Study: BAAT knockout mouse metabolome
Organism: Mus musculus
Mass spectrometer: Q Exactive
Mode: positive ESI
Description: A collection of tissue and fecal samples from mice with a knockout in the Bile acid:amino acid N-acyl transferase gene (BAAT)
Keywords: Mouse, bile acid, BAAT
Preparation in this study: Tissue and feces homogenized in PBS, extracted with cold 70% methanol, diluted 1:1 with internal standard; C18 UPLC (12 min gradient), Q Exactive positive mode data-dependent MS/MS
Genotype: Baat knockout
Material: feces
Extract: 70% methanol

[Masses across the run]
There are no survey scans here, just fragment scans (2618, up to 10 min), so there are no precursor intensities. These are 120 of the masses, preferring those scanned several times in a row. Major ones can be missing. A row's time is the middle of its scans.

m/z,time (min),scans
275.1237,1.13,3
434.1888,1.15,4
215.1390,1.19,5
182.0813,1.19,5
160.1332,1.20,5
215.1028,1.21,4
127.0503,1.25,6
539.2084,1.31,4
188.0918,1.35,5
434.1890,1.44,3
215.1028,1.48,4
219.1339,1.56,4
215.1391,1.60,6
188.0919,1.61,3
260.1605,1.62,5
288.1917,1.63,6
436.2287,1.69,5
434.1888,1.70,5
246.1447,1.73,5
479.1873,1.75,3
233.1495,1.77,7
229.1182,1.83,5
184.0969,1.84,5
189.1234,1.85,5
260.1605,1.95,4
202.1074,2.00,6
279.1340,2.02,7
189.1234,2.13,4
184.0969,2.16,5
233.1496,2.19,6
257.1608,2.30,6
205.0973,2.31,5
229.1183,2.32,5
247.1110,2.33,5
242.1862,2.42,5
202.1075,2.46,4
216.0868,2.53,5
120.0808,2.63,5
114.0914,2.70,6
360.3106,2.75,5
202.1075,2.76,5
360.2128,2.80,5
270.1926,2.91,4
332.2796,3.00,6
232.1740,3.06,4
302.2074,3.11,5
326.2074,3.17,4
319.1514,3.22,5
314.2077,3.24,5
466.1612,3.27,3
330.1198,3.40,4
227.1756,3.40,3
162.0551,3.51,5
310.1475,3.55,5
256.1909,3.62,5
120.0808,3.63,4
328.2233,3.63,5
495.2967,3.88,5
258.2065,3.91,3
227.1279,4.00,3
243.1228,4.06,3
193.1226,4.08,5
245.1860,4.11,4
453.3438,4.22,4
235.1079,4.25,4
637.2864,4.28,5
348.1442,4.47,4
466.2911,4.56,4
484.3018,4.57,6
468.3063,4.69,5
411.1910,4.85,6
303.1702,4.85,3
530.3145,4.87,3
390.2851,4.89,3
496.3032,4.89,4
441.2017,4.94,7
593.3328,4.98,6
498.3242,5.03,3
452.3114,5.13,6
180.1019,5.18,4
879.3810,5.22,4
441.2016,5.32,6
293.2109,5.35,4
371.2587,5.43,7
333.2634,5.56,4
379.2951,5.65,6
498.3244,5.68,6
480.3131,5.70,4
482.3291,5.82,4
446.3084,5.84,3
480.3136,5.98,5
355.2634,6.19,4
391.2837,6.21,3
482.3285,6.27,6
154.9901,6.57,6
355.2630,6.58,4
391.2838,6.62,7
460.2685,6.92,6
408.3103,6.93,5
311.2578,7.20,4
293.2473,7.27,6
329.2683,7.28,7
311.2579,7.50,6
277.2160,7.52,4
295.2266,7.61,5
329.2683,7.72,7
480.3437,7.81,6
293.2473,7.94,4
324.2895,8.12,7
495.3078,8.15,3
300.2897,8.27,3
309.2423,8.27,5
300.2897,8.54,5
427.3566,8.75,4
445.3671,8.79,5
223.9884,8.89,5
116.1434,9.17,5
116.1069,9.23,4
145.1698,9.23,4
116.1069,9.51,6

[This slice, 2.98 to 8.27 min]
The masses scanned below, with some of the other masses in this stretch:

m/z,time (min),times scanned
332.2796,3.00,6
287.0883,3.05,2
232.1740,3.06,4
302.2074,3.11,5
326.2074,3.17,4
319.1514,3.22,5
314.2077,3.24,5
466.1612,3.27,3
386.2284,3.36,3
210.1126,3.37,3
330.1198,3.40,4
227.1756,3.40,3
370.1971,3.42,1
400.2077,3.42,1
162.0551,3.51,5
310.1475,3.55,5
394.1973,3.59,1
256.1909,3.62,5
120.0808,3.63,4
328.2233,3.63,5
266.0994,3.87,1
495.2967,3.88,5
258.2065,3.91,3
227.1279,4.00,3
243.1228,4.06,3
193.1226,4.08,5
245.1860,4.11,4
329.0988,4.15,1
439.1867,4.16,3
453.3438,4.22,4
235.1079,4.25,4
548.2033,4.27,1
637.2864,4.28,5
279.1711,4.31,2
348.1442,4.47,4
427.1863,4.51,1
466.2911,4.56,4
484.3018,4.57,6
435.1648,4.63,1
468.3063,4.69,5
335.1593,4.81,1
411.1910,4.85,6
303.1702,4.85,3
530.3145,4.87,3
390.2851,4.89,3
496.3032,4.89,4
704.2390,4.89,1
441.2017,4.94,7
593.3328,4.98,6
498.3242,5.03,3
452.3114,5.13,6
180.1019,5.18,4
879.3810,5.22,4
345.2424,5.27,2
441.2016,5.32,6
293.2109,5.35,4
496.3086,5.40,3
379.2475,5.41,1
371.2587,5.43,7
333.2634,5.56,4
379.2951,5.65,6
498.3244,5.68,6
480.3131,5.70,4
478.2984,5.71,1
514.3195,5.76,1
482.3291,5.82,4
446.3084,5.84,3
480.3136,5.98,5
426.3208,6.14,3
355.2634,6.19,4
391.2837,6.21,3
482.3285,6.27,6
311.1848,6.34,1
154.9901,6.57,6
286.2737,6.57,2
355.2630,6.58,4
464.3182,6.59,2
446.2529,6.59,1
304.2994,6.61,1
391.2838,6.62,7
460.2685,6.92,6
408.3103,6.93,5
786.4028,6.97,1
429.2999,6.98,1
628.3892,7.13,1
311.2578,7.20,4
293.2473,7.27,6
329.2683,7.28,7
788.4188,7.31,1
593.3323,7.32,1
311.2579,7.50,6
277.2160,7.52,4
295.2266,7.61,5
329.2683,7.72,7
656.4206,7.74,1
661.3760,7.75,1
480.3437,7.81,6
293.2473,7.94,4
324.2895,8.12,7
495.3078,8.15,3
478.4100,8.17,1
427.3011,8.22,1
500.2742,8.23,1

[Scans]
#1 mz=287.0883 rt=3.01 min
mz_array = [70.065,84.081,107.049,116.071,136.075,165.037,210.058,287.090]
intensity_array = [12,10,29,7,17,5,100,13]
By mass alone: 136.075 C8H10NO+, 116.071 C5H10NO2+, 107.049 C7H7O+, 84.081 C5H10N+, 70.065 C4H8N+. Formula candidates: C12H19N2O2S2+ 0.47.

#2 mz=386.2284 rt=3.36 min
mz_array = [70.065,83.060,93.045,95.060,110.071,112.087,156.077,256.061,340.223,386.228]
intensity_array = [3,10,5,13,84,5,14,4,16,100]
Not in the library, but it fragments like a known compound (CCC(C)C(C)NC(Cc1cnc[nH]1)C(=O)O) offset by +146.0579 = +C6H10O4. Likely C18H31N3O6, observed as [M+H]+. The scaffold is a hypothesis.
Peak assignments:
  83.060 C4H7N2+
  95.060 C5H7N2+
  110.071 C5H8N3+
  112.087 C5H10N3+
  156.077 C6H10N3O2+
  340.223 C17H30N3O4+ (loss of CH2O2)
  386.228 C18H32N3O6+ (precursor)

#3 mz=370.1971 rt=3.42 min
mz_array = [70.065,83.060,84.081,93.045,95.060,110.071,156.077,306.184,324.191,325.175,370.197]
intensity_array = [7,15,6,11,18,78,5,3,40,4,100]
Likely formula C17H27N3O6 ([M+H]+, ion C17H28N3O6+). Class: Carboxylic acids and derivatives.
Candidates for C17H27N3O6 [M+H]+, with the chance of each:
  O=C(O)CCCCCCCCC(O)C(=O)NC(Cc1cnc[nH]1)C(=O)O (in silico), p=9%
  O=C(O)CCCCCCCC(O)CC(=O)NC(Cc1cnc[nH]1)C(=O)O (in silico), p=5%
  other, p=86%
Peak assignments:
  70.065 C4H8N+
  83.060 C4H7N2+
  84.081 C5H10N+
  93.045 C5H5N2+
  95.060 C5H7N2+
  110.071 C5H8N3+
  156.077 C6H10N3O2+
  324.191 C16H26N3O4+ (loss of CH2O2)
  325.175 C16H25N2O5+ (loss of CH3NO)
  370.197 C17H28N3O6+ (precursor)

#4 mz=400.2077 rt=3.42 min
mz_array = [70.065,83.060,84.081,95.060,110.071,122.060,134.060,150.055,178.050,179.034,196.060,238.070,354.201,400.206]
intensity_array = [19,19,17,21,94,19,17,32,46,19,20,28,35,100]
Ion formula probably C18H30N3O7+.
Peak assignments:
  70.065 C4H8N+
  83.060 C4H7N2+
  84.081 C5H10N+
  95.060 C5H7N2+
  110.071 C5H8N3+
  122.060 C7H8NO+
  134.060 C8H8NO+
  150.055 C8H8NO2+
  178.050 C9H8NO3+
  179.034 C9H7O4+
  196.060 C9H10NO4+
  354.201 C17H28N3O5+ (loss of CH2O2)
  400.206 C18H30N3O7+ (precursor)

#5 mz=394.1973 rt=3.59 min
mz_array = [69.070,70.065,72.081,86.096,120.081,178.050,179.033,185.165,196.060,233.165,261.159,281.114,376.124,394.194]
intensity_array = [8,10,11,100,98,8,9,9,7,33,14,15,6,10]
Likely formula C19H27N3O6 ([M+H]+, ion C19H28N3O6+). Class: Carboxylic acids and derivatives.
Candidates for C19H27N3O6 [M+H]+, with the chance of each:
  Ile-Phe-Asp, CCC(C)C(N)C(=O)NC(Cc1ccccc1)C(=O)NC(CC(=O)O)C(=O)O, p=51%
  Leu-Phe-Asp, CC(C)CC(N)C(=O)NC(Cc1ccccc1)C(=O)NC(CC(=O)O)C(=O)O, p=9%
  other, p=40%
Peak assignments:
  69.070 C5H9+
  70.065 C4H8N+
  72.081 C4H10N+
  86.096 C5H12N+
  120.081 C8H10N+
  178.050 C9H8NO3+
  179.033 C9H7O4+
  185.165 C10H21N2O+
  196.060 C9H10NO4+
  233.165 C14H21N2O+
  261.159 C15H21N2O2+
  281.114 C13H17N2O5+
  394.194 C19H28N3O6+ (precursor)

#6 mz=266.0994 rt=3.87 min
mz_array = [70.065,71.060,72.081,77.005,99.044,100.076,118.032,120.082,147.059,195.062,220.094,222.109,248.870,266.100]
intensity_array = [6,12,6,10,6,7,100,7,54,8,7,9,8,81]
Likely formula C9H19N3O2S2 ([M+H]+, ion C9H20N3O2S2+).
Candidates for C9H19N3O2S2 [M+H]+, with the chance of each:
  CC(=O)NCCSSCCNC(=O)CCN (in silico), p=21%
  other, p=79%
Peak assignments:
  70.065 C4H8N+
  71.060 C3H7N2+
  72.081 C4H10N+
  77.005 C2H5OS+
  99.044 C5H7O2+
  100.076 C5H10NO+
  118.032 C4H8NOS+
  120.082 C8H10N+
  147.059 C5H11N2OS+
  195.062 C6H15N2OS2+ (loss of C3H5NO)
  220.094 C8H18N3S2+ (loss of CH2O2)
  222.109 C8H20N3S2+ (loss of CO2)
  266.100 C9H20N3O2S2+ (precursor)

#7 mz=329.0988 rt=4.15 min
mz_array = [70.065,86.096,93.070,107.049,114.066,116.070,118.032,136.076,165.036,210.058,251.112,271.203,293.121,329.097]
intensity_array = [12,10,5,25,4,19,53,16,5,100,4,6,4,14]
Formula candidates: C14H21N2O3S2+ 0.58. Top candidate: [M+H]+ of C14H20N2O3S2. If C14H21N2O3S2+: assigned product ions: 210.058 C10H12NO2S+, 165.036 C9H9OS+, 136.076 C8H10NO+, 118.032 C4H8NOS+, 116.070 C5H10NO2+, 107.049 C7H7O+, 93.070 C7H9+, 86.096 C5H12N+, 70.065 C4H8N+.

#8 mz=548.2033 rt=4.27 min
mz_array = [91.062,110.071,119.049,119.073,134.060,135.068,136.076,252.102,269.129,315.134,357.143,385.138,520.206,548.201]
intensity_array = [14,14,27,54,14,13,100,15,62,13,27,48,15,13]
Likely formula C29H29N3O8 ([M+H]+, ion C29H30N3O8+).
Candidates for C29H29N3O8 [M+H]+, with the chance of each:
  CC(=O)NC1Cc2cccc(c2)Oc2cc(ccc2O)CC(C(=O)O)NC(=O)C(Cc2ccc(O)cc2)NC1=O, p=26%
  CC(=O)NC1Cc2ccc(cc2)Oc2cc(ccc2O)CC(C(=O)O)N=C(O)C(Cc2ccc(O)cc2)N=C1O, p=19%
  CC(=O)NC1Cc2ccc(O)c(c2)Oc2ccc(cc2)CC(C(=O)O)NC(=O)C(Cc2ccc(O)cc2)NC1=O (in silico), p=3%
  other, p=52%
Peak assignments:
  110.071 C5H8N3+
  119.049 C8H7O+
  119.073 C8H9N+•
  134.060 C8H8NO+
  135.068 C8H9NO+•
  136.076 C8H10NO+
  252.102 C16H14NO2+
  269.129 C16H17N2O2+
  315.134 C17H19N2O4+
  357.143 C19H21N2O5+
  385.138 C20H21N2O6+
  520.206 C28H30N3O7+ (loss of CO)
  548.201 C29H30N3O8+ (precursor)

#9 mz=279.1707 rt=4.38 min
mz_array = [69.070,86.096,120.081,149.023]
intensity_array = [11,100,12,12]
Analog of Valylphenylalanine (CC(C)C(N)C(=O)NC(Cc1ccccc1)C(=O)O); mass difference +14.0157, +CH2. Likely C15H22N2O3, observed as [M+H]+. The formula is firmer than the structure.
Peak assignments:
  69.070 C5H9+
  86.096 C5H12N+
  120.081 C8H10N+

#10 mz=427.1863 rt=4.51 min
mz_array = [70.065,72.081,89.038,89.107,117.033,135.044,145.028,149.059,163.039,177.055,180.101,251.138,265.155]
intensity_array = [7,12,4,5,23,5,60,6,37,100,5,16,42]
Likely formula C23H26N2O6 ([M+H]+, ion C23H27N2O6+). Class: Phenols.
Candidates for C23H26N2O6 [M+H]+, with the chance of each:
  COc1cc(C=CC(=O)NCCCCNC(=O)C=Cc2ccc(O)c(O)c2)ccc1O (in silico), p=20%
  other, p=80%
Peak assignments:
  70.065 C4H8N+
  72.081 C4H10N+
  89.038 C7H5+
  89.107 C4H13N2+
  117.033 C8H5O+
  135.044 C8H7O2+
  145.028 C9H5O2+
  149.059 C9H9O2+
  163.039 C9H7O3+
  177.055 C10H9O3+
  180.101 C10H14NO2+
  251.138 C13H19N2O3+
  265.155 C14H21N2O3+

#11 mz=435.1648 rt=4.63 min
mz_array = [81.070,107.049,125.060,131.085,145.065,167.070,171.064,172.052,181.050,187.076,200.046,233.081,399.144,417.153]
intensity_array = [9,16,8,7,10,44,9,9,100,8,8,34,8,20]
Likely formula C22H26O9 ([M+H]+, ion C22H27O9+). Class: Furanoid lignans.
Candidates for C22H26O9 [M+H]+, with the chance of each:
  Ciwujiatone, COc1cc(C(=O)C2COC(c3cc(OC)c(O)c(OC)c3)C2CO)cc(OC)c1O, p=45%
  other, p=55%
Peak assignments:
  81.070 C6H9+
  107.049 C7H7O+
  125.060 C7H9O2+
  131.085 C10H11+
  145.065 C10H9O+
  167.070 C9H11O3+
  171.064 C8H11O4+
  181.050 C9H9O4+
  187.076 C12H11O2+
  233.081 C13H13O4+
  399.144 C22H23O7+ (loss of 2 H2O)
  417.153 C22H25O8+ (loss of H2O)

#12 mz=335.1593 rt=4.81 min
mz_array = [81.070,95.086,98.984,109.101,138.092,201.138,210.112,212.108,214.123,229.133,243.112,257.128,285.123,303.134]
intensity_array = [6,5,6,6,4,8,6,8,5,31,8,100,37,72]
Likely formula C17H22N2O5 ([M+H]+, ion C17H23N2O5+).
Peak assignments:
  81.070 C6H9+
  95.086 C7H11+
  109.101 C8H13+
  138.092 C8H12NO+
  201.138 C13H17N2+
  210.112 C11H16NO3+
  212.108 C14H14NO+
  214.123 C14H16NO+
  229.133 C14H17N2O+
  243.112 C14H15N2O2+ (loss of C3H8O3)
  257.128 C15H17N2O2+ (loss of C2H6O3)
  285.123 C16H17N2O3+
  303.134 C16H19N2O4+ (loss of CH4O)

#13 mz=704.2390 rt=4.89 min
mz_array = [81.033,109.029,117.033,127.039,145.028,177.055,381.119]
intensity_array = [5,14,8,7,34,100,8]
Likely formula C30H38O18 ([M+NH4]+, ion C30H42NO18+). Class: Carboxylic acids and derivatives.
Candidates for C30H38O18 [M+NH4]+, with the chance of each:
  COc1cc(C=CC(=O)OCC2OC(COC(C)=O)(OC3OC(COC(C)=O)C(OC(C)=O)C(O)C3OC(C)=O)C(O)C2O)ccc1O, p=8%
  COc1cc(C=CC(=O)OC2C(O)C(CO)OC2(COC(C)=O)OC2OC(COC(C)=O)C(O)C(OC(C)=O)C2OC(C)=O)ccc1O, p=6%
  COc1cc(C=CC(=O)OC2C(O)C(CO)OC2(COC(C)=O)OC2OC(COC(C)=O)C(OC(C)=O)C(OC(C)=O)C2O)ccc1O (in silico), p=4%
  other, p=82%
Peak assignments:
  81.033 C5H5O+
  109.029 C6H5O2+
  117.033 C8H5O+
  127.039 C6H7O3+
  145.028 C9H5O2+
  177.055 C10H9O3+
  381.119 C18H21O9+

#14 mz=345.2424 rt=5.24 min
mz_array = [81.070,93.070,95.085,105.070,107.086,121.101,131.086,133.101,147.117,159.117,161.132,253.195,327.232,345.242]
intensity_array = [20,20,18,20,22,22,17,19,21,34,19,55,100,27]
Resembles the [M+H]+ spectrum of pregnenolone (CC(=O)C1CCC2C3CC=C4CC(O)CCC4(C)C3CCC12C, m/z 317.2475); the precursor differs by +CO. Likely C22H32O3, observed as [M+H]+. The link is tentative.
Peak assignments:
  81.070 C6H9+
  93.070 C7H9+
  95.085 C7H11+
  105.070 C8H9+
  107.086 C8H11+
  121.101 C9H13+
  131.086 C10H11+
  133.101 C10H13+
  147.117 C11H15+
  159.117 C12H15+
  161.132 C12H17+
  327.232 C22H31O2+ (loss of H2O)
  345.242 C22H33O3+ (precursor)

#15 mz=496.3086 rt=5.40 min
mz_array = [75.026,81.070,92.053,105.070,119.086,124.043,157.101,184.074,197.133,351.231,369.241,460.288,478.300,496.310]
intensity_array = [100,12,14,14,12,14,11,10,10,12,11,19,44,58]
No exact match. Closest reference: a known compound, CSCCNC1CCC2(C)C(C1)CC(O)C1C2CC(O)C2(C)C(C(C)CCC(=O)O)CCC12 ([M+H]+ 482.3299), shifted by +13.9793 (+O -H2). Likely C27H45NO5S, observed as [M+H]+. The link is tentative.
Peak assignments:
  75.026 C3H7S+
  81.070 C6H9+
  92.053 C3H10NS+
  105.070 C8H9+
  119.086 C9H11+
  157.101 C12H13+
  197.133 C15H17+
  351.231 C24H31O2+
  369.241 C24H33O3+
  460.288 C27H42NO3S+ (loss of 2 H2O)
  478.300 C27H44NO4S+ (loss of H2O)
  496.310 C27H46NO5S+ (precursor)

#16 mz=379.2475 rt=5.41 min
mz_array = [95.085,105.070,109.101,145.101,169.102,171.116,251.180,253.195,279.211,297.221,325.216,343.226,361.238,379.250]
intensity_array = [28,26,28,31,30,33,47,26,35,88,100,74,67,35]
Level 3: related to the [M+H]+ ion of 3a-7,12-diketo-cholanic-acid, CC(CCC(=O)O)C1CCC2C3C(=O)CC4CC(O)CCC4(C)C3CC(=O)C12C, with -C2H2 (-26.0157 Da). Ion C22H35O5+, neutral C22H34O5. The scaffold is a hypothesis.
Peak assignments:
  95.085 C7H11+
  105.070 C8H9+
  109.101 C8H13+
  145.101 C11H13+
  169.102 C13H13+
  171.116 C13H15+
  279.211 C21H27+
  297.221 C21H29O+
  325.216 C22H29O2+ (loss of 3 H2O)
  343.226 C22H31O3+ (loss of 2 H2O)
  361.238 C22H33O4+ (loss of H2O)
  379.250 C22H35O5+ (precursor)

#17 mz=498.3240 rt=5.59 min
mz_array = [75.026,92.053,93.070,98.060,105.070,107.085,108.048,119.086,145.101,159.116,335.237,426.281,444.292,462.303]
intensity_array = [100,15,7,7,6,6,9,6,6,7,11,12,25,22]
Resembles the [M+H]+ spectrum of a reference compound (CSCCNC1CCC2(C)C(C1)CC(O)C1C2CC(O)C2(C)C(C(C)CCC(=O)O)CCC12, m/z 482.3299); the precursor differs by +O. That gives C27H47NO5S ([M+H]+). Treat the relationship as a lead only.
Peak assignments:
  75.026 C3H7S+
  92.053 C3H10NS+
  93.070 C7H9+
  105.070 C8H9+
  107.085 C8H11+
  108.048 C3H10NOS+
  119.086 C9H11+
  145.101 C11H13+
  159.116 C12H15+
  335.237 C24H31O+
  462.303 C27H44NO3S+ (loss of 2 H2O)

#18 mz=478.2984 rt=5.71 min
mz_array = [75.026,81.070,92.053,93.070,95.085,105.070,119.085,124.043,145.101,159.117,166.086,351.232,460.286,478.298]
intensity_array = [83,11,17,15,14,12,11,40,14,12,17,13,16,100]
The ion is C27H44NO4S+. Class: Steroids and steroid derivatives.
Peak assignments:
  75.026 C3H7S+
  81.070 C6H9+
  92.053 C3H10NS+
  93.070 C7H9+
  95.085 C7H11+
  105.070 C8H9+
  119.085 C9H11+
  124.043 C3H10NO2S+
  145.101 C11H13+
  159.117 C12H15+
  166.086 C9H12NO2+
  351.232 C24H31O2+
  478.298 C27H44NO4S+ (precursor)

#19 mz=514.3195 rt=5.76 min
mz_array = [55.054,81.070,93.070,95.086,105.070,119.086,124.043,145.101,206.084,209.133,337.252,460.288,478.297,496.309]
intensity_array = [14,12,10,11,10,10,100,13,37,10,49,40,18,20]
Tentatively CC(CCC(=O)NCCS(C)(=O)=O)C1CCC2C3C(O)CC4CC(O)CCC4(C)C3CC(O)C12C or a related isomer (C27H47NO6S, [M+H]+). Class: Steroids and steroid derivatives.
Candidates for C27H47NO6S [M+H]+, with the chance of each:
  CC(CCC(=O)NCCS(C)(=O)=O)C1CCC2C3C(O)CC4CC(O)CCC4(C)C3CC(O)C12C, p=25%
  CC(CCC(=O)NCCS(C)(=O)=O)C1CCC2C3C(O)C(O)C4CC(O)CCC4(C)C3CCC12C (in silico), p=6%
  other, p=69%
Peak assignments:
  55.054 C4H7+
  81.070 C6H9+
  93.070 C7H9+
  95.086 C7H11+
  105.070 C8H9+
  119.086 C9H11+
  124.043 C3H10NO2S+
  145.101 C11H13+
  206.084 C8H16NO3S+
  209.133 C16H17+
  337.252 C24H33O+
  460.288 C27H42NO3S+ (loss of 3 H2O)
  478.297 C27H44NO4S+ (loss of 2 H2O)
  496.309 C27H46NO5S+ (loss of H2O)

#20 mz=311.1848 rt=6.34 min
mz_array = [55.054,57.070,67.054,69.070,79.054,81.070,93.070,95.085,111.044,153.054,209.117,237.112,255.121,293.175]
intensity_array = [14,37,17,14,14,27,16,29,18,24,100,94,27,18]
The ion is C17H27O5+.
Peak assignments:
  55.054 C4H7+
  57.070 C4H9+
  67.054 C5H7+
  69.070 C5H9+
  79.054 C6H7+
  81.070 C6H9+
  93.070 C7H9+
  95.085 C7H11+
  111.044 C6H7O2+
  153.054 C8H9O3+
  209.117 C12H17O3+
  237.112 C13H17O4+ (loss of C4H10O)
  293.175 C17H25O4+ (loss of H2O)

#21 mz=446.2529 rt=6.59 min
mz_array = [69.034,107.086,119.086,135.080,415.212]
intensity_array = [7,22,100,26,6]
Likely formula C25H32O6 ([M+NH4]+, ion C25H36NO6+).
Candidates for C25H32O6 [M+NH4]+, with the chance of each:
  Cc1ccc(C2OC(C(O)CO)C3OC(c4ccc(C)c(C)c4)OC(C)C3O2)cc1C, p=13%
  Cc1ccc(C2OC3COC(c4ccc(C(C)C)cc4)OC3C(C(O)CO)O2)cc1C, p=9%
  Cc1ccc(C2OCC3OC(c4ccc(C(C)C)cc4)OC(C(O)CO)C3O2)cc1C, p=5%
  other, p=73%
Peak assignments:
  69.034 C4H5O+
  107.086 C8H11+
  119.086 C9H11+
  135.080 C9H11O+
  415.212 C24H31O6+ (loss of CH5N)

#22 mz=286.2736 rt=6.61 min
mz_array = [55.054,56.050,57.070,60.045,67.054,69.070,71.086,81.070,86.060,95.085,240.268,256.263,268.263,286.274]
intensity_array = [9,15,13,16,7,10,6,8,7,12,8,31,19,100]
The ion is C17H36NO2+. Class: Organooxygen compounds.
Peak assignments:
  55.054 C4H7+
  56.050 C3H6N+
  57.070 C4H9+
  60.045 C2H6NO+
  67.054 C5H7+
  69.070 C5H9+
  71.086 C5H11+
  81.070 C6H9+
  86.060 C4H8NO+
  95.085 C7H11+
  240.268 C16H34N+ (loss of CH2O2)
  256.263 C16H34NO+ (loss of CH2O)
  268.263 C17H34NO+ (loss of H2O)
  286.274 C17H36NO2+ (precursor)

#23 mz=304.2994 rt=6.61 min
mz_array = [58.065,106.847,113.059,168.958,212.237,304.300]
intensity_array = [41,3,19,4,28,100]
Benzododecinium, CCCCCCCCCCCC[N+](C)(C)Cc1ccccc1 or a close isomer (C21H38N, [M]+). Class: Benzene and substituted derivatives.
Peak assignments:
  58.065 C3H8N+
  212.237 C14H30N+ (loss of C7H8)
  304.300 C21H38N+ (precursor)

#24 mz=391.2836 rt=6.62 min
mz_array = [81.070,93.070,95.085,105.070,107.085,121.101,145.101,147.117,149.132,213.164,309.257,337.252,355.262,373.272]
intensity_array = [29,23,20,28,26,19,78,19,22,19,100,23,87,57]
C24H38O4, seen as [M+H]+. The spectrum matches 12-Ketolithocholic acid, C12CCC3CC(O)CCC3(C)C1CC(=O)C1(C)C(C(C)CCC(=O)O)CCC21 (MSI level 2). Compound class: Lipids and lipid-like molecules / Steroids and steroid derivatives.
Peak assignments:
  81.070 C6H9+
  93.070 C7H9+
  95.085 C7H11+
  105.070 C8H9+
  107.085 C8H11+
  121.101 C9H13+
  145.101 C11H13+
  147.117 C11H15+
  149.132 C11H17+
  213.164 C16H21+
  309.257 C23H33+
  337.252 C24H33O+ (loss of 3 H2O)
  355.262 C24H35O2+ (loss of 2 H2O)
  373.272 C24H37O3+ (loss of H2O)

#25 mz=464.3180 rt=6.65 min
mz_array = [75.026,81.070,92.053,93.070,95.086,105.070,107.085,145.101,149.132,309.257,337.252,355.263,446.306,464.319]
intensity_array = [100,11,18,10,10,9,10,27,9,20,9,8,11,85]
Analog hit: a known compound | CSCCNC1CCC2(C)C(C1)CC(O)C1C2CC(O)C2(C)C(C(C)CCC(=O)O)CCC12 | [M+H]+ | delta -18.0106 | -H2O. That gives C27H46NO3S+. Suggests water lost: an anhydro form, or an in-source dehydration ion of the same compound. The link is tentative.
Peak assignments:
  75.026 C3H7S+
  81.070 C6H9+
  92.053 C3H10NS+
  93.070 C7H9+
  95.086 C7H11+
  105.070 C8H9+
  107.085 C8H11+
  145.101 C11H13+
  149.132 C11H17+
  337.252 C24H33O+
  355.263 C24H35O2+
  464.319 C27H46NO3S+ (precursor)

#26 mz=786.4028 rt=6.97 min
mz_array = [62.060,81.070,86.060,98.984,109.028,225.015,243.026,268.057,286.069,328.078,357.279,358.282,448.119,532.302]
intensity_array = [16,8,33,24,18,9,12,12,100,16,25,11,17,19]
By mass alone: 109.028 C6H5O2+, 86.060 C4H8NO+, 81.070 C6H9+, 62.060 C2H8NO+.

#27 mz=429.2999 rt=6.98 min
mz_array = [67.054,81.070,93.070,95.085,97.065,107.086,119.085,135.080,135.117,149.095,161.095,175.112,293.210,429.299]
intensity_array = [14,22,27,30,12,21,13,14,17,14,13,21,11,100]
Likely formula C27H40O4 ([M+H]+, ion C27H41O4+).
Candidates for C27H40O4 [M+H]+, with the chance of each:
  CC(CCC(O)C(C)C(=O)O)C1CCC2C3C=CC4=CC(=O)CCC4(C)C3CCC12C, p=10%
  CC(CCCC(CO)C(=O)O)C1CCC2C3C=CC4=CC(=O)CCC4(C)C3CCC12C (in silico), p=5%
  other, p=85%
Peak assignments:
  67.054 C5H7+
  81.070 C6H9+
  93.070 C7H9+
  95.085 C7H11+
  97.065 C6H9O+
  107.086 C8H11+
  119.085 C9H11+
  135.080 C9H11O+
  135.117 C10H15+
  149.095 C10H13O+
  161.095 C11H13O+
  175.112 C12H15O+
  293.210 C18H29O3+
  429.299 C27H41O4+ (precursor)

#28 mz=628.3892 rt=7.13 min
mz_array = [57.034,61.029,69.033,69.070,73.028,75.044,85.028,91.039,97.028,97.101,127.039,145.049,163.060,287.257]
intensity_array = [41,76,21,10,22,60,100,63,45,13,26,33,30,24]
Likely formula C29H54O13 ([M+NH4]+, ion C29H58NO13+).
Candidates for C29H54O13 [M+NH4]+, with the chance of each:
  COC(=O)CCCCCCCCCCCCCCCOC1OC(CO)C(O)C(O)C1OC1OC(CO)C(O)C(O)C1O, p=8%
  CC(CCCCCCCCCCCCCCC(=O)O)OC1OC(CO)C(O)C(O)C1OC1OC(CO)C(O)C(O)C1O, p=3%
  other, p=89%
Peak assignments:
  57.034 C3H5O+
  61.029 C2H5O2+
  69.033 C4H5O+
  69.070 C5H9+
  73.028 C3H5O2+
  75.044 C3H7O2+
  85.028 C4H5O2+
  91.039 C3H7O3+
  97.028 C5H5O2+
  97.101 C7H13+
  127.039 C6H7O3+
  145.049 C6H9O4+
  163.060 C6H11O5+
  287.257 C17H35O3+

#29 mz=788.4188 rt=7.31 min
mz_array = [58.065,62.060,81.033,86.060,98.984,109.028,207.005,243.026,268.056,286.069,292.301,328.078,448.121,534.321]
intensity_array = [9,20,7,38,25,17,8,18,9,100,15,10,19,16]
By mass alone: 109.028 C6H5O2+, 86.060 C4H8NO+, 81.033 C5H5O+, 62.060 C2H8NO+, 58.065 C3H8N+.

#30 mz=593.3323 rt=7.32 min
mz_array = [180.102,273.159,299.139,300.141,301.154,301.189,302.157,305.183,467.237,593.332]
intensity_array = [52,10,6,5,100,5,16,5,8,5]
Likely formula C33H44N4O6 ([M+H]+, ion C33H45N4O6+). Class: Tetrapyrroles and derivatives.
Candidates for C33H44N4O6 [M+H]+, with the chance of each:
  Urobilinogen, CCC1=C(C)C(Cc2[nH]c(Cc3[nH]c(CC4NC(=O)C(C)=C4CC)c(C)c3CCC(=O)O)c(CCC(=O)O)c2C)NC1=O, p=45%
  other, p=55%
Peak assignments:
  180.102 C10H14NO2+
  273.159 C16H21N2O2+
  299.139 C17H19N2O3+
  301.154 C17H21N2O3+
  593.332 C33H45N4O6+ (precursor)

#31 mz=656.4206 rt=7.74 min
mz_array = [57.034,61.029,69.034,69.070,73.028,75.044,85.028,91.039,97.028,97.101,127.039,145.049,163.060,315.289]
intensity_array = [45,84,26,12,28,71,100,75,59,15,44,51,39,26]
Likely formula C31H58O13 ([M+NH4]+, ion C31H62NO13+).
Peak assignments:
  57.034 C3H5O+
  61.029 C2H5O2+
  69.034 C4H5O+
  69.070 C5H9+
  73.028 C3H5O2+
  75.044 C3H7O2+
  85.028 C4H5O2+
  91.039 C3H7O3+
  97.028 C5H5O2+
  97.101 C7H13+
  127.039 C6H7O3+
  145.049 C6H9O4+
  163.060 C6H11O5+
  315.289 C19H39O3+

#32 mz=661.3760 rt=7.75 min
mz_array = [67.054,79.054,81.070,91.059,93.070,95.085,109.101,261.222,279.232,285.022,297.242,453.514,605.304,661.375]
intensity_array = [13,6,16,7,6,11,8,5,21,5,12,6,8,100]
Comes out with scan 31, and the two masses fit one molecule, C31H58O13, as [M+NH4]+ there and [M+Na]+ here. That would make the ion C31H58NaO13+.
Peak assignments:
  67.054 C5H7+
  79.054 C6H7+
  81.070 C6H9+
  93.070 C7H9+
  95.085 C7H11+
  109.101 C8H13+
  261.222 C18H29O+
  279.232 C18H31O2+
  297.242 C18H33O3+
  661.375 C31H58NaO13+ (precursor)

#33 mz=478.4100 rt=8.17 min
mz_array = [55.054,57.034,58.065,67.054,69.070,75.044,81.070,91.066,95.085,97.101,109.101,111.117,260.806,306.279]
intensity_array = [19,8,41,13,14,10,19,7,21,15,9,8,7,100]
By mass alone: 111.117 C8H15+, 109.101 C8H13+, 97.101 C7H13+, 95.085 C7H11+, 81.070 C6H9+, 75.044 C3H7O2+, 69.070 C5H9+, 67.054 C5H7+, 58.065 C3H8N+, 57.034 C3H5O+, 55.054 C4H7+. Formula candidates: C26H56NO6+ 0.21.

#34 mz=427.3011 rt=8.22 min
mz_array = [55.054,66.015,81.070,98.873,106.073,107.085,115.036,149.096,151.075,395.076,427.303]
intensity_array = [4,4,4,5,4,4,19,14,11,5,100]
By mass alone: 149.096 C10H13O+, 107.085 C8H11+, 81.070 C6H9+, 55.054 C4H7+.

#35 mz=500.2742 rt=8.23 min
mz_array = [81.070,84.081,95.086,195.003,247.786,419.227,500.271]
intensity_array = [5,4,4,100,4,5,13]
Likely formula C23H44NO7P ([M+Na]+, ion C23H44NNaO7P+). Class: Glycerophospholipids.
Candidates for C23H44NO7P [M+Na]+, with the chance of each:
  GP-NAE 18:2, CCCCCC=CCC=CCCCCCCCC(=O)NCCOP(=O)(O)OCC(O)CO, p=24%
  other, p=76%
Peak assignments:
  81.070 C6H9+
  84.081 C5H10N+
  95.086 C7H11+
  195.003 C3H9NaO6P+
  500.271 C23H44NNaO7P+ (precursor)

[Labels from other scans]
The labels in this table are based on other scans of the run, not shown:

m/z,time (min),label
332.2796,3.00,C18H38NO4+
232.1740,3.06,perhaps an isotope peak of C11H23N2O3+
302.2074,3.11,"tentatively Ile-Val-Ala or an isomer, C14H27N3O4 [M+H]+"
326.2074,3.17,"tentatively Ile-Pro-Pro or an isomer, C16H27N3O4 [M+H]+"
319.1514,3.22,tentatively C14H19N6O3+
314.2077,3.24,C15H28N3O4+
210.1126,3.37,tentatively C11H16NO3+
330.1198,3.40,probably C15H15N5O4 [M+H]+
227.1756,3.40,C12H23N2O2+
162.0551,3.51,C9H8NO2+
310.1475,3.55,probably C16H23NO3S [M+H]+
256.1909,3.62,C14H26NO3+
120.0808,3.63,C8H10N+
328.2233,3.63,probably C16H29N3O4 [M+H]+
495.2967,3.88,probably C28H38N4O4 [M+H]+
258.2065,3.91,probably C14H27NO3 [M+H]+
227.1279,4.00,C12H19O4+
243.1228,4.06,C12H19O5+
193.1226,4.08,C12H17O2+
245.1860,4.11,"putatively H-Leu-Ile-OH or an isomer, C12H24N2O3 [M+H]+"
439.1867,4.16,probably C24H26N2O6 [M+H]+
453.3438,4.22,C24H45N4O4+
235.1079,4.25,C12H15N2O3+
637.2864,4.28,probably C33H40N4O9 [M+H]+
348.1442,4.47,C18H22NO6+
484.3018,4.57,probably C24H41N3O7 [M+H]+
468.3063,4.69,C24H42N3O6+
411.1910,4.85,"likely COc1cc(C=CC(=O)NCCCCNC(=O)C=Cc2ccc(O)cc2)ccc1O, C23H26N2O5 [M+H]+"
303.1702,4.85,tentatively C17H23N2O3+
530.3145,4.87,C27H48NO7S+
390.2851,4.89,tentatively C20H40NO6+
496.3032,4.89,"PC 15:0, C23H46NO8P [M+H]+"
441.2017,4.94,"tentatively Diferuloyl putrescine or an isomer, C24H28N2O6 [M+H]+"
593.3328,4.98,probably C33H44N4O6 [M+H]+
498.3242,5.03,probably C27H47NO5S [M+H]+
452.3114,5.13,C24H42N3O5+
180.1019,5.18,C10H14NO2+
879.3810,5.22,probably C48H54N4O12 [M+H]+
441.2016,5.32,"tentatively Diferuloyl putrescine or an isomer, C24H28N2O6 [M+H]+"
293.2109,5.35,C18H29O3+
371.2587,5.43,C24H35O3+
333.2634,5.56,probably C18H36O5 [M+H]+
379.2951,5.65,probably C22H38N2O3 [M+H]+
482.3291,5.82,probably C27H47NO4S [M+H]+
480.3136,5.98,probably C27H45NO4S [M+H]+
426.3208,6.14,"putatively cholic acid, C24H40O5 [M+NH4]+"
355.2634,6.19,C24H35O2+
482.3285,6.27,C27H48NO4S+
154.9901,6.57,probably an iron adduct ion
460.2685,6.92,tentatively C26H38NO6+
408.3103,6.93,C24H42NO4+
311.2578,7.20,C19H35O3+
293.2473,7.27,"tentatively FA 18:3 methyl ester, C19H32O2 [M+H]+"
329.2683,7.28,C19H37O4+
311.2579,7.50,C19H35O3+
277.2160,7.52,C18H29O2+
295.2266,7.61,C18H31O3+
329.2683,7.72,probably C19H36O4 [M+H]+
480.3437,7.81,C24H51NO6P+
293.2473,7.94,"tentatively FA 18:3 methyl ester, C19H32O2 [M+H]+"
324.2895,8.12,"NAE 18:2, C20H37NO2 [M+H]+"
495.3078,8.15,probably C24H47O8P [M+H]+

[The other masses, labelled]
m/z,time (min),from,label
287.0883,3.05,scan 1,unknown
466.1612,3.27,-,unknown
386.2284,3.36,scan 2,probably C18H31N3O6 [M+H]+
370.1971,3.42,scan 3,probably C17H27N3O6 [M+H]+
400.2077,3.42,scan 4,tentatively C18H30N3O7+
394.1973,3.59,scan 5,probably C19H27N3O6 [M+H]+
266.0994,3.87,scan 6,probably C9H19N3O2S2 [M+H]+
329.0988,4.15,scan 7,unknown
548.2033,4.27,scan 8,probably C29H29N3O8 [M+H]+
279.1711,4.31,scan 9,probably C15H22N2O3 [M+H]+
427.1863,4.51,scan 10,probably C23H26N2O6 [M+H]+
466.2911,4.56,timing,probably [M+H-H2O]+ of the molecule that gives 484.3018 (C24H41N3O7)
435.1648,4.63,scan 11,probably C22H26O9 [M+H]+
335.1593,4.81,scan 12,probably C17H22N2O5 [M+H]+
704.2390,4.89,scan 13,probably C30H38O18 [M+NH4]+
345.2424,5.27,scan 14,probably C22H32O3 [M+H]+
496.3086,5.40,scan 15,probably C27H45NO5S [M+H]+
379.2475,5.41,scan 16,probably C22H34O5 [M+H]+
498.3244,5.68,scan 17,probably C27H47NO5S [M+H]+
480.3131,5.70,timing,probably [M+H-H2O]+ of the molecule that gives 498.3244 (C27H47NO5S)
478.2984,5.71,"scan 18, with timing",probably [M+H-2H2O]+ of the molecule that gives 514.3195 (C27H47NO6S)
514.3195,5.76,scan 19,"tentatively CC(CCC(=O)NCCS(C)(=O)=O)C1CCC2C3C(O)CC4CC(O)CCC4(C)C3CC(O)C12C or an isomer, C27H47NO6S [M+H]+"
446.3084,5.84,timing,probably [M+H-2H2O]+ of the molecule that gives 482.3291 (C27H47NO4S)
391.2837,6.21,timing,probably [M+H-H2O]+ of the molecule that gives 426.3208 (putatively cholic acid)
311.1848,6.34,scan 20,C17H27O5+
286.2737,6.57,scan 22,C17H36NO2+
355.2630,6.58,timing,probably [M+H-2H2O]+ of the molecule that gives 391.2838 (putatively 12-Ketolithocholic acid)
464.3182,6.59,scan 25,C27H46NO3S+
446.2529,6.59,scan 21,probably C25H32O6 [M+NH4]+
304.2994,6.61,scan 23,"Benzododecinium or an isomer, C21H38N [M]+, usually a lab contaminant"
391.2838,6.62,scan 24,"putatively 12-Ketolithocholic acid, C24H38O4 [M+H]+"
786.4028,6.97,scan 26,unknown
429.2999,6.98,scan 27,probably C27H40O4 [M+H]+
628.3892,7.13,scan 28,probably C29H54O13 [M+NH4]+
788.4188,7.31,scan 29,unknown
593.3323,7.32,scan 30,probably C33H44N4O6 [M+H]+
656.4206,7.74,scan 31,probably C31H58O13 [M+NH4]+
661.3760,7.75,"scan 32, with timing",probably [M+Na]+ of the molecule that gives 656.4206 (C31H58O13)
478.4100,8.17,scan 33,unknown
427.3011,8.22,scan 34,unknown
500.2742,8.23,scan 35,probably C23H44NO7P [M+Na]+

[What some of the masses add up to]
- At 4.57 min, 2 masses probably come from one molecule, C24H41N3O7: 484.3018 [M+H]+ and 466.2911 [M+H-H2O]+.
- At 5.68 min, 2 masses probably come from one molecule, C27H47NO5S: 498.3244 [M+H]+ and 480.3131 [M+H-H2O]+.
- At 5.76 min, 2 masses probably come from one molecule, tentatively CC(CCC(=O)NCCS(C)(=O)=O)C1CCC2C3C(O)CC4CC(O)CCC4(C)C3CC(O)C12C or an isomer (C27H47NO6S): 514.3195 [M+H]+ and 478.2984 [M+H-2H2O]+.
- At 5.82 min, 2 masses probably come from one molecule, C27H47NO4S: 482.3291 [M+H]+ and 446.3084 [M+H-2H2O]+.
- At 6.14 min, 2 masses probably come from one molecule, putatively cholic acid (C24H40O5): 426.3208 [M+NH4]+ and 391.2837 [M+H-H2O]+.
- At 6.62 min, 2 masses probably come from one molecule, putatively 12-Ketolithocholic acid (C24H38O4): 391.2838 [M+H]+ and 355.2630 [M+H-2H2O]+.
- At 7.74 min, 2 masses probably come from one molecule, C31H58O13: 656.4206 [M+NH4]+ and 661.3760 [M+Na]+.